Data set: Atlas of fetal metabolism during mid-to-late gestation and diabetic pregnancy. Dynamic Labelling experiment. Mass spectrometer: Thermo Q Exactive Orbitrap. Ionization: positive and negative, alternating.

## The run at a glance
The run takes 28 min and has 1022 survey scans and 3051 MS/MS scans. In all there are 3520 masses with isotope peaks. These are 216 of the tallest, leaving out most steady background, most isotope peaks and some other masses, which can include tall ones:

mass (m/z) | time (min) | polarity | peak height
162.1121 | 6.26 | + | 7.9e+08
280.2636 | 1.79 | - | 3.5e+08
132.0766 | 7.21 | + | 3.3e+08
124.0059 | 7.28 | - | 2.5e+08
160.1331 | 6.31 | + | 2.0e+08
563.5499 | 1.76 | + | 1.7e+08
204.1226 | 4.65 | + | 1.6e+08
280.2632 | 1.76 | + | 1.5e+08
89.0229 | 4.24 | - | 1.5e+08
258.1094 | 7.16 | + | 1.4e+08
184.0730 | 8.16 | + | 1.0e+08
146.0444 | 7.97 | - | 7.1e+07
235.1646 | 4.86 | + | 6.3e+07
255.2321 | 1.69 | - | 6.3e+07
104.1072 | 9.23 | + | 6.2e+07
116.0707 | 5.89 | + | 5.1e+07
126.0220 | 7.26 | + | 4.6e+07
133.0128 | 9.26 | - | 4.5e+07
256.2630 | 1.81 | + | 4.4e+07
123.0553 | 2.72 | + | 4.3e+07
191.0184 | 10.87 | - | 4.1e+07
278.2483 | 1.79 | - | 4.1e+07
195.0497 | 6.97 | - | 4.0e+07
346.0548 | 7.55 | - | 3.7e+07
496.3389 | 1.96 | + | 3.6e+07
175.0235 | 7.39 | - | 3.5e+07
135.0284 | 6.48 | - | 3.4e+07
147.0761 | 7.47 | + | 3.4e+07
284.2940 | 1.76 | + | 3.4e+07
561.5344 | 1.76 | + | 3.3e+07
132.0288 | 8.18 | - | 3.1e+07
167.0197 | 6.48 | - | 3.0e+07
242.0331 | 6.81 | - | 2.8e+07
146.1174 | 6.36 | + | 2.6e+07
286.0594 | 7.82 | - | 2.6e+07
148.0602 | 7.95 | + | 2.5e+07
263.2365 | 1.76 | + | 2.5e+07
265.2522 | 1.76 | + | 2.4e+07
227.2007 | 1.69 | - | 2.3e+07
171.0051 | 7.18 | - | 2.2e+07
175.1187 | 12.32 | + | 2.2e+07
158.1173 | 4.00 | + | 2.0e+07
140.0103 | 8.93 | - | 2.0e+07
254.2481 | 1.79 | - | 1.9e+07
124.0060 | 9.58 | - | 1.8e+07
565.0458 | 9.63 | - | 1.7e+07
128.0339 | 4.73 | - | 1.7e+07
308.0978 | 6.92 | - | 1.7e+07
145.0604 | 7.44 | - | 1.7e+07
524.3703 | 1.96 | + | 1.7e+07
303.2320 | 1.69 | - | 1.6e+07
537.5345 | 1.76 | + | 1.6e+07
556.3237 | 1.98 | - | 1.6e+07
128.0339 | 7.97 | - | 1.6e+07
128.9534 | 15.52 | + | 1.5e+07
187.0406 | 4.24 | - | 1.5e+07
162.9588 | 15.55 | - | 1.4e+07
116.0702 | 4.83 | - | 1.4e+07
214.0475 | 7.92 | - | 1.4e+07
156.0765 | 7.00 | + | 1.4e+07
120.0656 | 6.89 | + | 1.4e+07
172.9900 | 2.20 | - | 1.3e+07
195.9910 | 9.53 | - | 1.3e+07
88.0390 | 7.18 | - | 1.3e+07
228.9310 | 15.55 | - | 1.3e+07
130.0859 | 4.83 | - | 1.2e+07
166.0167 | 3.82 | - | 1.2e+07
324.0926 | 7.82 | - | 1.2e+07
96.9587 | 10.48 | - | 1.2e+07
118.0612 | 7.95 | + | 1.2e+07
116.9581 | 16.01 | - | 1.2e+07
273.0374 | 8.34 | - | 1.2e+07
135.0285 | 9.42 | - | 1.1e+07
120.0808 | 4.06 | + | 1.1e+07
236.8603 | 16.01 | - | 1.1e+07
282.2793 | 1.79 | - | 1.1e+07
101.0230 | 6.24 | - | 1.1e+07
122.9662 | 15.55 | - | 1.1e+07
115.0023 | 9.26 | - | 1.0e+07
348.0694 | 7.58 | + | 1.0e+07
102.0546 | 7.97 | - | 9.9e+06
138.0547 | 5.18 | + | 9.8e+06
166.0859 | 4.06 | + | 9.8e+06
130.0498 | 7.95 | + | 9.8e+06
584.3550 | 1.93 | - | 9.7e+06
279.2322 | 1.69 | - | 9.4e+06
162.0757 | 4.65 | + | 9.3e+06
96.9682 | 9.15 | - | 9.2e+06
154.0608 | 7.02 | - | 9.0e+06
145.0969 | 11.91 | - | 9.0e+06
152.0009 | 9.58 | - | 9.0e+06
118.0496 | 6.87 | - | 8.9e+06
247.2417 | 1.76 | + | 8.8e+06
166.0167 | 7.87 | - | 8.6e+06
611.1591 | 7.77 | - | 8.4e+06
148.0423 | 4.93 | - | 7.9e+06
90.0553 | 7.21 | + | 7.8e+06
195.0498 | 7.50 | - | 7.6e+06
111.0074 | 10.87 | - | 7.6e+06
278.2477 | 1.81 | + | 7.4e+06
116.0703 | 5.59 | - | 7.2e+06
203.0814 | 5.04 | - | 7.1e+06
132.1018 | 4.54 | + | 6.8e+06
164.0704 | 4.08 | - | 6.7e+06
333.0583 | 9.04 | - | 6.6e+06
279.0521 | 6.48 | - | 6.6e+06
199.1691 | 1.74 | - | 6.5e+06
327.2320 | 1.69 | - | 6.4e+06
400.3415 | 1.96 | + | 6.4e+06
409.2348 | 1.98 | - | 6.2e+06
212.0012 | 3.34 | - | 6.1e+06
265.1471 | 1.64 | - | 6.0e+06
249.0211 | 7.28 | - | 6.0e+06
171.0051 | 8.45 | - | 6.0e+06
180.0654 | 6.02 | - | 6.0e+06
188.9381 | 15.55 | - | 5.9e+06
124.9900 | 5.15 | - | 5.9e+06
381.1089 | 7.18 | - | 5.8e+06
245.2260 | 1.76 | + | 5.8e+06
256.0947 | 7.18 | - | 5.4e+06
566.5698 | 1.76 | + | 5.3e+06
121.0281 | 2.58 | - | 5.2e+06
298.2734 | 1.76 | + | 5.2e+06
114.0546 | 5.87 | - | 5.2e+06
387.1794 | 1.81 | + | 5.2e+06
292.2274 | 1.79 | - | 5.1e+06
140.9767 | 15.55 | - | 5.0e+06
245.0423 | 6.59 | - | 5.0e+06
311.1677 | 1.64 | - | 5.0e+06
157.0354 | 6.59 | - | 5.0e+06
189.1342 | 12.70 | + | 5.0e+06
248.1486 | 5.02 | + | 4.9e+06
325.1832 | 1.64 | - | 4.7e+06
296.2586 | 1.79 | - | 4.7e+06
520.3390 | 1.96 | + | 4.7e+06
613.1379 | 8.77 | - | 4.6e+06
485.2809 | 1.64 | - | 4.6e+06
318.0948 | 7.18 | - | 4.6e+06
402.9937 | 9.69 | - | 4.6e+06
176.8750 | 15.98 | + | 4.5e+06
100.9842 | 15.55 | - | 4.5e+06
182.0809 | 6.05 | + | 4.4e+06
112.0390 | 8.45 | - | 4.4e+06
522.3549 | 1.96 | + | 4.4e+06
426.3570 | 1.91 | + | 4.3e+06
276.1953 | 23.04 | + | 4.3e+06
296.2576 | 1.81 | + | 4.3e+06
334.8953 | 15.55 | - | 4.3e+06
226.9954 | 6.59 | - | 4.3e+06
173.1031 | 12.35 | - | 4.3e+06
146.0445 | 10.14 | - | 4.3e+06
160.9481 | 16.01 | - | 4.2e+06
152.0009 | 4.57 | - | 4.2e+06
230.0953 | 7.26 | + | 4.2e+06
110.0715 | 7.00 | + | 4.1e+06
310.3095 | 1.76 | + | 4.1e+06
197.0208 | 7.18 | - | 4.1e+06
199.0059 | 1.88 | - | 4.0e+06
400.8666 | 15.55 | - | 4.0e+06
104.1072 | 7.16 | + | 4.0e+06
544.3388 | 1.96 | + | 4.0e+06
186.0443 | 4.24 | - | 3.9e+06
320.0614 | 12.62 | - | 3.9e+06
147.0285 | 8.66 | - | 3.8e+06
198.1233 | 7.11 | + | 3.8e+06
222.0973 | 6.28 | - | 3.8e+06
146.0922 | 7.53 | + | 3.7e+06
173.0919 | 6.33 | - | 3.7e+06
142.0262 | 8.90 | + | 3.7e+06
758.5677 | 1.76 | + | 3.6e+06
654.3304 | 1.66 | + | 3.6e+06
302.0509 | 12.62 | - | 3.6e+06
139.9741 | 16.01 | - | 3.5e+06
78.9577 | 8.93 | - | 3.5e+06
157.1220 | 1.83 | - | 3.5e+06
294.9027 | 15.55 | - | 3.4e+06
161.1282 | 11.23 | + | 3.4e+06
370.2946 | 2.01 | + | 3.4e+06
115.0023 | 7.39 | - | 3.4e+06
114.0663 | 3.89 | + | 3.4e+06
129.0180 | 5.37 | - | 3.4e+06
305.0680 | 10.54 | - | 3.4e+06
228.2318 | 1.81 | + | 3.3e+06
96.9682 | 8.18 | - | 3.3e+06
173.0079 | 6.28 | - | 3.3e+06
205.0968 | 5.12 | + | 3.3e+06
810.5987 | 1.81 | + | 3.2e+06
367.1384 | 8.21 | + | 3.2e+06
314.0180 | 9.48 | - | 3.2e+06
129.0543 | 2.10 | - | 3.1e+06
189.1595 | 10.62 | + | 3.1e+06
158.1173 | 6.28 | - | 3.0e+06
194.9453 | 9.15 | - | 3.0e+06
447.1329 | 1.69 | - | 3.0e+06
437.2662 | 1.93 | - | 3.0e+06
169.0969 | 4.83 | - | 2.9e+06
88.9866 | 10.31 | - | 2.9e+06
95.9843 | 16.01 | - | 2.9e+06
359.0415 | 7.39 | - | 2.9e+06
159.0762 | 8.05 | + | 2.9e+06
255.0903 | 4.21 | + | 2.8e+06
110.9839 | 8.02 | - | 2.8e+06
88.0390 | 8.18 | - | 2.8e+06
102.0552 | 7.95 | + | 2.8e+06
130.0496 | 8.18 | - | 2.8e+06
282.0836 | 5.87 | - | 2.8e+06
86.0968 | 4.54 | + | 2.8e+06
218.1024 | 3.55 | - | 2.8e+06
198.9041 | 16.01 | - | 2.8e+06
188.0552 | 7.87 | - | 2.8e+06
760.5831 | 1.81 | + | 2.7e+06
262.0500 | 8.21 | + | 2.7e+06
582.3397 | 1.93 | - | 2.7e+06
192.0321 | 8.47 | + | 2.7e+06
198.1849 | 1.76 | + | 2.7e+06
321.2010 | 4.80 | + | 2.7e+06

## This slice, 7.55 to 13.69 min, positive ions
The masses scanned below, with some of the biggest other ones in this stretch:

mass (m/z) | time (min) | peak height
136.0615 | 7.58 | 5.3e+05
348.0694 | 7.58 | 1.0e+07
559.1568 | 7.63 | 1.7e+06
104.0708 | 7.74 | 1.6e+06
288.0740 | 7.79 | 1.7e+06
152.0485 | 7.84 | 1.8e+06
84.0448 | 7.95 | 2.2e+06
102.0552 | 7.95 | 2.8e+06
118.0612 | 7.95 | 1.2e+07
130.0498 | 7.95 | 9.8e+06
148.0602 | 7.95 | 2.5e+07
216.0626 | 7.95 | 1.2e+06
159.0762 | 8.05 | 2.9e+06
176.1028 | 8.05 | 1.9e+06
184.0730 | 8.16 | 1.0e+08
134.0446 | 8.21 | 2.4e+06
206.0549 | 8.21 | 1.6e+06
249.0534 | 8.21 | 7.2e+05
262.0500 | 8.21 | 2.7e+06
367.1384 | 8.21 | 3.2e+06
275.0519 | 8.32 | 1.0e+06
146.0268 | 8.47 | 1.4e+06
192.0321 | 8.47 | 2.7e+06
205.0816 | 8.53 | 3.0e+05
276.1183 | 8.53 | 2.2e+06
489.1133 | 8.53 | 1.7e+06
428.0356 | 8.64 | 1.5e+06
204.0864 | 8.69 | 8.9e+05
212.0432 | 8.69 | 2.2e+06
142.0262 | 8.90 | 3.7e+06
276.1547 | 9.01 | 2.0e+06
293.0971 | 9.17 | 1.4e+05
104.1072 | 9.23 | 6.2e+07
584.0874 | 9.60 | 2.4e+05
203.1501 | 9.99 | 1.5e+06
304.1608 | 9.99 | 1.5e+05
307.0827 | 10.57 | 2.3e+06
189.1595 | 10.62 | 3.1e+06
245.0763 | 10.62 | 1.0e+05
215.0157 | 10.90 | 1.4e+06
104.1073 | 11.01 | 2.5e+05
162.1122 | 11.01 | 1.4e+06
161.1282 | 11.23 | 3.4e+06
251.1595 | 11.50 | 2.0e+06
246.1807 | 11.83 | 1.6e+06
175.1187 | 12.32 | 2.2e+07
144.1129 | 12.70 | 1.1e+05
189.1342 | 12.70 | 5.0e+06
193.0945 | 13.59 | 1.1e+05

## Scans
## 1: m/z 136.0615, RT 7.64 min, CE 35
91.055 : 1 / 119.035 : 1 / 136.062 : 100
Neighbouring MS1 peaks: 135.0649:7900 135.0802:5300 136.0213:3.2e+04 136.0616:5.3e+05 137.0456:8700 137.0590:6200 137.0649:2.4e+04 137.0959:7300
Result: Ion formula C5H6N5+; adduct and structure open.

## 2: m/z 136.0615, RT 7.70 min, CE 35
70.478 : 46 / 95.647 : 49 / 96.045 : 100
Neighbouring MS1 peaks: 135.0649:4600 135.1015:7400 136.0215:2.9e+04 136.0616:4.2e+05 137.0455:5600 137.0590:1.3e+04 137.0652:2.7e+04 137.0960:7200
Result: Best ion formula, uncertain: C5H6N5+. This scan alone may not settle the call. Much of the strong signal is not assigned to this ion.

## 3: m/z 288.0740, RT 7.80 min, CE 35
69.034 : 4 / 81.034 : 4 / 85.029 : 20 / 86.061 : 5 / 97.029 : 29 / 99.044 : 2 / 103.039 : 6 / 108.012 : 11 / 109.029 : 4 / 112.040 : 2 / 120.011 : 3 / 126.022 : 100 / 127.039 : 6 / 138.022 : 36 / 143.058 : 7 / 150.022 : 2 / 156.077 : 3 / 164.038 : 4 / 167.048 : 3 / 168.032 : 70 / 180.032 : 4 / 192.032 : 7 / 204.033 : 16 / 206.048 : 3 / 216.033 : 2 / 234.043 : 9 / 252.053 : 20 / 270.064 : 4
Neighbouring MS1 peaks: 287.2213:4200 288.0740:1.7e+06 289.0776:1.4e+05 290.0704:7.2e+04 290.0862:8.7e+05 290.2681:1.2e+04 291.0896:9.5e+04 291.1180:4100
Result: Ion C8H18NO8S+, likely [M+H]+ of C8H17NO8S; structure open.
Ranked candidates for C8H17NO8S [M+H]+:
- O=C(CNCCS(=O)(=O)O)C(O)C(O)C(O)CO 24%
- O=CC(NCCS(=O)(=O)O)C(O)C(O)C(O)CO (in silico) 12%
- other 64%

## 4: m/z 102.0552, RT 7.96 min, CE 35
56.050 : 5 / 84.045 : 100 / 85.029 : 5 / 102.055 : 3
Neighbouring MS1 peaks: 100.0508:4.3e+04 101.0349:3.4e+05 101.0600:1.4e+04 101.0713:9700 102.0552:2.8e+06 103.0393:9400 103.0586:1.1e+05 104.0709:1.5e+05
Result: Ion formula C4H8NO2+; adduct and structure open. Possibly formed in the source.

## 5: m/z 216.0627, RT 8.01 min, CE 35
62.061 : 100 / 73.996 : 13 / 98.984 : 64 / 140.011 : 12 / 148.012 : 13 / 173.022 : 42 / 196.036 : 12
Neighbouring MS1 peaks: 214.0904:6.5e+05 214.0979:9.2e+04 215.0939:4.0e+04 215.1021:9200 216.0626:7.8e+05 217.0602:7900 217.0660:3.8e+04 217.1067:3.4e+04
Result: Likely glycerol-3-phosphoethanolamine, NCCOP(=O)(O)OCC(O)CO (C5H14NO6P, [M+H]+). Class: Glycerophospholipids.
Ranked candidates for C5H14NO6P [M+H]+:
- glycerol-3-phosphoethanolamine, NCCOP(=O)(O)OCC(O)CO 84%
- other 16%

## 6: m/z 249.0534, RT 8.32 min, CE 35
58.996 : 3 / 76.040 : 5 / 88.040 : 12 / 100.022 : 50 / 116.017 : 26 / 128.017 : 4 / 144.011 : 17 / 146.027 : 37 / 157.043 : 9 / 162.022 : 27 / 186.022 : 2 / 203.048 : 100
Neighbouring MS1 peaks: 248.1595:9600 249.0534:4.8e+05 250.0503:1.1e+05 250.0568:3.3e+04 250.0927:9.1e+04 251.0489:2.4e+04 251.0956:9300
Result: Ion C8H13N2O5S+, likely [M+H]+ of C8H12N2O5S; structure open. Class: Carboxylic acids and derivatives.
Ranked candidates for C8H12N2O5S [M+H]+:
- CC1(C(=O)O)NC(C(=O)NCC(=O)O)CS1 (in silico) 17%
- O=C(O)CNC(=O)C1CSCC(C(=O)O)N1 (in silico) 3%
- other 80%

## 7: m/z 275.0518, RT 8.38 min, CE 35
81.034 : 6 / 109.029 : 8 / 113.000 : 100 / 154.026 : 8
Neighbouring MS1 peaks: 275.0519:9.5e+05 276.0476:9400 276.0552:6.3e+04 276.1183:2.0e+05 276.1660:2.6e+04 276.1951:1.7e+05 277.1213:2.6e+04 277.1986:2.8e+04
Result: Neutral losses: C6H10O5 to 113.000. [M+H]+ of C7H15O9P; a weak lead is COP(=O)(O)OC1C(O)C(O)C(O)C(O)C1O or something close to it.
Ranked candidates for C7H15O9P [M+H]+:
- COP(=O)(O)OC1C(O)C(O)C(O)C(O)C1O 38%
- other 62%

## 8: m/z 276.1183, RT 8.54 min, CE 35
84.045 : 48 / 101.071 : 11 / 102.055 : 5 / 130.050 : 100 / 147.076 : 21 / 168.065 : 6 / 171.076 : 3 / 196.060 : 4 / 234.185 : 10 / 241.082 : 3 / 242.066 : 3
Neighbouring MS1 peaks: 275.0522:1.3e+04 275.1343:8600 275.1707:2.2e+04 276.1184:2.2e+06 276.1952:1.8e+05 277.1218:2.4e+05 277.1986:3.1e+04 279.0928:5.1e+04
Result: Ion formula C10H18N3O6+; adduct and structure open. Class: Carboxylic acids and derivatives.

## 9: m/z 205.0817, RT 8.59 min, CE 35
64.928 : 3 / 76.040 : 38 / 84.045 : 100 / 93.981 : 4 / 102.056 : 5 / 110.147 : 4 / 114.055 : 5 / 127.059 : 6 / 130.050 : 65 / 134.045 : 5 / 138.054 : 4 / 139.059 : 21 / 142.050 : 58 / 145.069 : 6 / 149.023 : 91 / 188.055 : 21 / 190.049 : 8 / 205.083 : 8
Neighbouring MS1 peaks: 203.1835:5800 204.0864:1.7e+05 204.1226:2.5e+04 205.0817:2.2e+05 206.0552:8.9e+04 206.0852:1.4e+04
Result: Neutral losses: NH3 to 188.055, C2H5NO2 to 130.050, C5H7NO3 to 76.040. Likely Glutamylglycine, NC(CCC(=O)NCC(=O)O)C(=O)O (C7H12N2O5, [M+H]+). Class: Carboxylic acids and derivatives.
Ranked candidates for C7H12N2O5 [M+H]+:
- Glutamylglycine, NC(CCC(=O)NCC(=O)O)C(=O)O 71%
- other 29%

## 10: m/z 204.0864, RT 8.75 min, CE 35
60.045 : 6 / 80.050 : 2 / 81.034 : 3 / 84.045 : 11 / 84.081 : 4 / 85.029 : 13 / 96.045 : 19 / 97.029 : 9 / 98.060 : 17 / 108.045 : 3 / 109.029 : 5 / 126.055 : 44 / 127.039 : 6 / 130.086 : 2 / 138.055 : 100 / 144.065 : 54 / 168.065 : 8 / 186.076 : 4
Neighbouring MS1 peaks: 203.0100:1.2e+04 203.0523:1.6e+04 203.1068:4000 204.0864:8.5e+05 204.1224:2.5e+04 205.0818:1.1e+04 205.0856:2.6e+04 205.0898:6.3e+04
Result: Ion formula C8H14NO5+; adduct and structure open. Class: Organooxygen compounds.

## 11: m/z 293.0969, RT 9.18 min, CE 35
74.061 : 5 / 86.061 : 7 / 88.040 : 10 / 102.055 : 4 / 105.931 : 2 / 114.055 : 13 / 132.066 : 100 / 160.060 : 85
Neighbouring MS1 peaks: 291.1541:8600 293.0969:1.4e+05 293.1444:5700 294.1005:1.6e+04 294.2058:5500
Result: Neutral formula C10H16N2O8 ([M+H]+); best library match EDTA, SMILES O=C(O)CN(CCN(CC(=O)O)CC(=O)O)CC(=O)O. Class: Carboxylic acids and derivatives.

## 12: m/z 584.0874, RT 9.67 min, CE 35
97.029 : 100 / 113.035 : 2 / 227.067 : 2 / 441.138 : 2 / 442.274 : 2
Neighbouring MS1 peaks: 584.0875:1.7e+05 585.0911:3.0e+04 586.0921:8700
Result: Ion C15H28N3O17P2+, likely [M+NH4]+ of C15H24N2O17P2; structure open. Class: Pyrimidine nucleotides.

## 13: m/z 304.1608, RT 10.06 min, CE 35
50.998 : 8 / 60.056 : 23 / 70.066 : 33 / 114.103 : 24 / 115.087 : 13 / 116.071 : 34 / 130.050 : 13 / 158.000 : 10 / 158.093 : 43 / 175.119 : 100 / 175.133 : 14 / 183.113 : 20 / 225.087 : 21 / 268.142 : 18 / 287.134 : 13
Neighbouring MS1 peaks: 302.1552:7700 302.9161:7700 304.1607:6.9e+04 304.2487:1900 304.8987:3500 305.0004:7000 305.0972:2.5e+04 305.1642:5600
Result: Ion C11H22N5O5+, likely [M+H]+ of C11H21N5O5; structure open. Class: Carboxylic acids and derivatives.
Ranked candidates for C11H21N5O5 [M+H]+:
- gamma-Glutamylarginine, N=C(N)NCCCC(NC(=O)CCC(N)C(=O)O)C(=O)O 45%
- other 55%

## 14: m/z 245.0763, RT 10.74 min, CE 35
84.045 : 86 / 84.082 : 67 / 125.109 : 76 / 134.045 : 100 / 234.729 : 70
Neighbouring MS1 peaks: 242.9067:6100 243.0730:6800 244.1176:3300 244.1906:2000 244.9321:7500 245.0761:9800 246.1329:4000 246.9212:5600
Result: Best ion formula, uncertain: C9H13N2O6+. Class: Carboxylic acids and derivatives.
Ranked candidates:
- Asp-Glu, NC(CC(=O)O)C(=O)NC(CCC(=O)O)C(=O)O as [M+H-H2O]+ 12%
- PyroGlu-Asp, O=C(O)CC(NC(=O)C1CCC(=O)N1)C(=O)O as [M+H]+ 8%
- NC(CCC(=O)O)C(=O)NC(CC(=O)O)C(=O)O as [M+H-H2O]+ 3%
- other 77%

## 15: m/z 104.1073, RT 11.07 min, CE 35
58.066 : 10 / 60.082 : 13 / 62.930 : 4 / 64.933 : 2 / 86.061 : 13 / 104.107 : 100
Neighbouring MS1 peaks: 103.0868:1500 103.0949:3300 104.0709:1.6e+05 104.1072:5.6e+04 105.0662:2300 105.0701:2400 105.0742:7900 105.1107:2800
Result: Neutral losses: C2H6O to 58.066. Likely Choline, C[N+](C)(C)CCO (C5H14NO, [M]+). Class: Organonitrogen compounds. The spectrum may be mixed.
Ranked candidates:
- Choline, C[N+](C)(C)CCO as [M]+ 81%
- 1-(trimethylazaniumyl)ethanolate, CC([O-])[N+](C)(C)C as [M+H]+ 3%
- other 16%

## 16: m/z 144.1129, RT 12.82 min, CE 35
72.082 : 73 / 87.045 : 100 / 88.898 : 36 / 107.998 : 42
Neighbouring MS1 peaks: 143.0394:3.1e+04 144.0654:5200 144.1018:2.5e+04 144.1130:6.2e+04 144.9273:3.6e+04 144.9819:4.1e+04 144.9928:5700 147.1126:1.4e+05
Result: Ion formula C6H14N3O+; adduct and structure open. This scan alone may not settle the call. Much of the strong signal is not assigned to this ion.

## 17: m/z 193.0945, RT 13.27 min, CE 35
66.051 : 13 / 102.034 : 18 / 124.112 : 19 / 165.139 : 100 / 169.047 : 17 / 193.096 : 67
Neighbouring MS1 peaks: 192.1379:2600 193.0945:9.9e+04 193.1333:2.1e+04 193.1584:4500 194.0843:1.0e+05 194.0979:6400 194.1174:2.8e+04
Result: Ion formula C8H14N2NaO2+; adduct and structure open. Another ion of the same compound would help confirm this.

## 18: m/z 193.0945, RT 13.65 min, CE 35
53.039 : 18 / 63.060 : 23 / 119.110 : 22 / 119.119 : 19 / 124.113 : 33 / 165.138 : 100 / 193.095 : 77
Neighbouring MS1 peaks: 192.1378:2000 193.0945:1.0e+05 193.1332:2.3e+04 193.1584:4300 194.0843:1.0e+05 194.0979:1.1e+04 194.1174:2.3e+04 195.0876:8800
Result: Ion formula C8H14N2NaO2+; adduct and structure open. Another ion of the same compound would help confirm this.

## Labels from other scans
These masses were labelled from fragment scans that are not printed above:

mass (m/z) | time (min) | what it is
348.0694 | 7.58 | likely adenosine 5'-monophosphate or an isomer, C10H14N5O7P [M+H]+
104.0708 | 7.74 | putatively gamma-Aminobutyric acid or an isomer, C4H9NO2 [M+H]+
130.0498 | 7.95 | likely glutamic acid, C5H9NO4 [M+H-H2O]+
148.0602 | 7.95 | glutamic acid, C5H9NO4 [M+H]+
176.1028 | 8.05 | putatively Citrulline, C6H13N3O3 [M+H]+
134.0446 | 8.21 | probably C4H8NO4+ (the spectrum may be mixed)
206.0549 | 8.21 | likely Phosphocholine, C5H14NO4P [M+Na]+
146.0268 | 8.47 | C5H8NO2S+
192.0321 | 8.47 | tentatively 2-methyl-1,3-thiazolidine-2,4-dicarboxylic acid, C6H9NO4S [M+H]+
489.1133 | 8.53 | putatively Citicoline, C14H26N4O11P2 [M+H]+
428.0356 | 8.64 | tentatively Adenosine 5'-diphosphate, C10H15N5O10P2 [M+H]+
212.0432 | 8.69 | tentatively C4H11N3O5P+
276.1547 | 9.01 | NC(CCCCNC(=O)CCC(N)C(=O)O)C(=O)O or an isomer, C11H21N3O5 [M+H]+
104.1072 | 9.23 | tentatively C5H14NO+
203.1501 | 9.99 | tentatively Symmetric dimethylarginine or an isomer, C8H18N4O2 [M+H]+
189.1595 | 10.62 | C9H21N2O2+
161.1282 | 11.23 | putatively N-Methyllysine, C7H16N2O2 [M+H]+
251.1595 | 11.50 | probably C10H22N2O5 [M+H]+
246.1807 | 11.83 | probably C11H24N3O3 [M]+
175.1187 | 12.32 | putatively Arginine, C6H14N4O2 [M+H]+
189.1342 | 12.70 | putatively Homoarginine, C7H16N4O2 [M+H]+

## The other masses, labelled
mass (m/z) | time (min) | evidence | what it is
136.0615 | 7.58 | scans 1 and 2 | C5H6N5+
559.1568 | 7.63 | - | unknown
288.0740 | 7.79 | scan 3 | probably C8H17NO8S [M+H]+
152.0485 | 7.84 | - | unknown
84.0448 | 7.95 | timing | probably an in-source fragment of the molecule that gives 102.0552 (C4H8NO2+)
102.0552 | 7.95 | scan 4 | C4H8NO2+
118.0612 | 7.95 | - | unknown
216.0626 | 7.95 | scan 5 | likely glycerol-3-phosphoethanolamine, C5H14NO6P [M+H]+
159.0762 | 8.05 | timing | probably [M+H-NH3]+ of the molecule that gives 176.1028 (putatively Citrulline)
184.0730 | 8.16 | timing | probably [M+H]+ of the molecule that gives 206.0549 (likely Phosphocholine)
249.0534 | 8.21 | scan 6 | probably C8H12N2O5S [M+H]+
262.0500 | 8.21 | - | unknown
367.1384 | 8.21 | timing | probably [2M+H]+ of the molecule that gives 206.0549 (likely Phosphocholine)
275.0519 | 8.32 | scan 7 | tentatively COP(=O)(O)OC1C(O)C(O)C(O)C(O)C1O or an isomer, C7H15O9P [M+H]+
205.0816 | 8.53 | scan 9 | likely Glutamylglycine, C7H12N2O5 [M+H]+
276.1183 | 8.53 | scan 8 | C10H18N3O6+
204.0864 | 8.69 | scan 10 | C8H14NO5+
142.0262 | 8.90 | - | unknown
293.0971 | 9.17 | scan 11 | putatively EDTA, C10H16N2O8 [M+H]+, usually a lab contaminant
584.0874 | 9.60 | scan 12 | probably C15H24N2O17P2 [M+NH4]+
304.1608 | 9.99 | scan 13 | probably C11H21N5O5 [M+H]+
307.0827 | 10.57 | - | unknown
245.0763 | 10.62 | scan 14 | tentatively C9H13N2O6+
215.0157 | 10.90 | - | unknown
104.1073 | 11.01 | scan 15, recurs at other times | likely Choline, C5H14NO [M]+ (the spectrum may be mixed) (perhaps background, or a peak's tail)
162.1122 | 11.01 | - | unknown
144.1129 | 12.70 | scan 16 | probably C6H14N3O+ (the spectrum may be mixed)
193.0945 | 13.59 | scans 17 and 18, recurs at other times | probably C8H14N2NaO2+ (perhaps background, or a peak's tail)

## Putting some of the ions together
- At 8.05 min, 2 masses probably come from one molecule, putatively Citrulline (C6H13N3O3): 176.1028 [M+H]+ and 159.0762 [M+H-NH3]+.
- At 8.21 min, 3 masses probably come from one molecule, likely Phosphocholine (C5H14NO4P): 206.0549 [M+Na]+, 184.0730 [M+H]+ and 367.1384 [2M+H]+.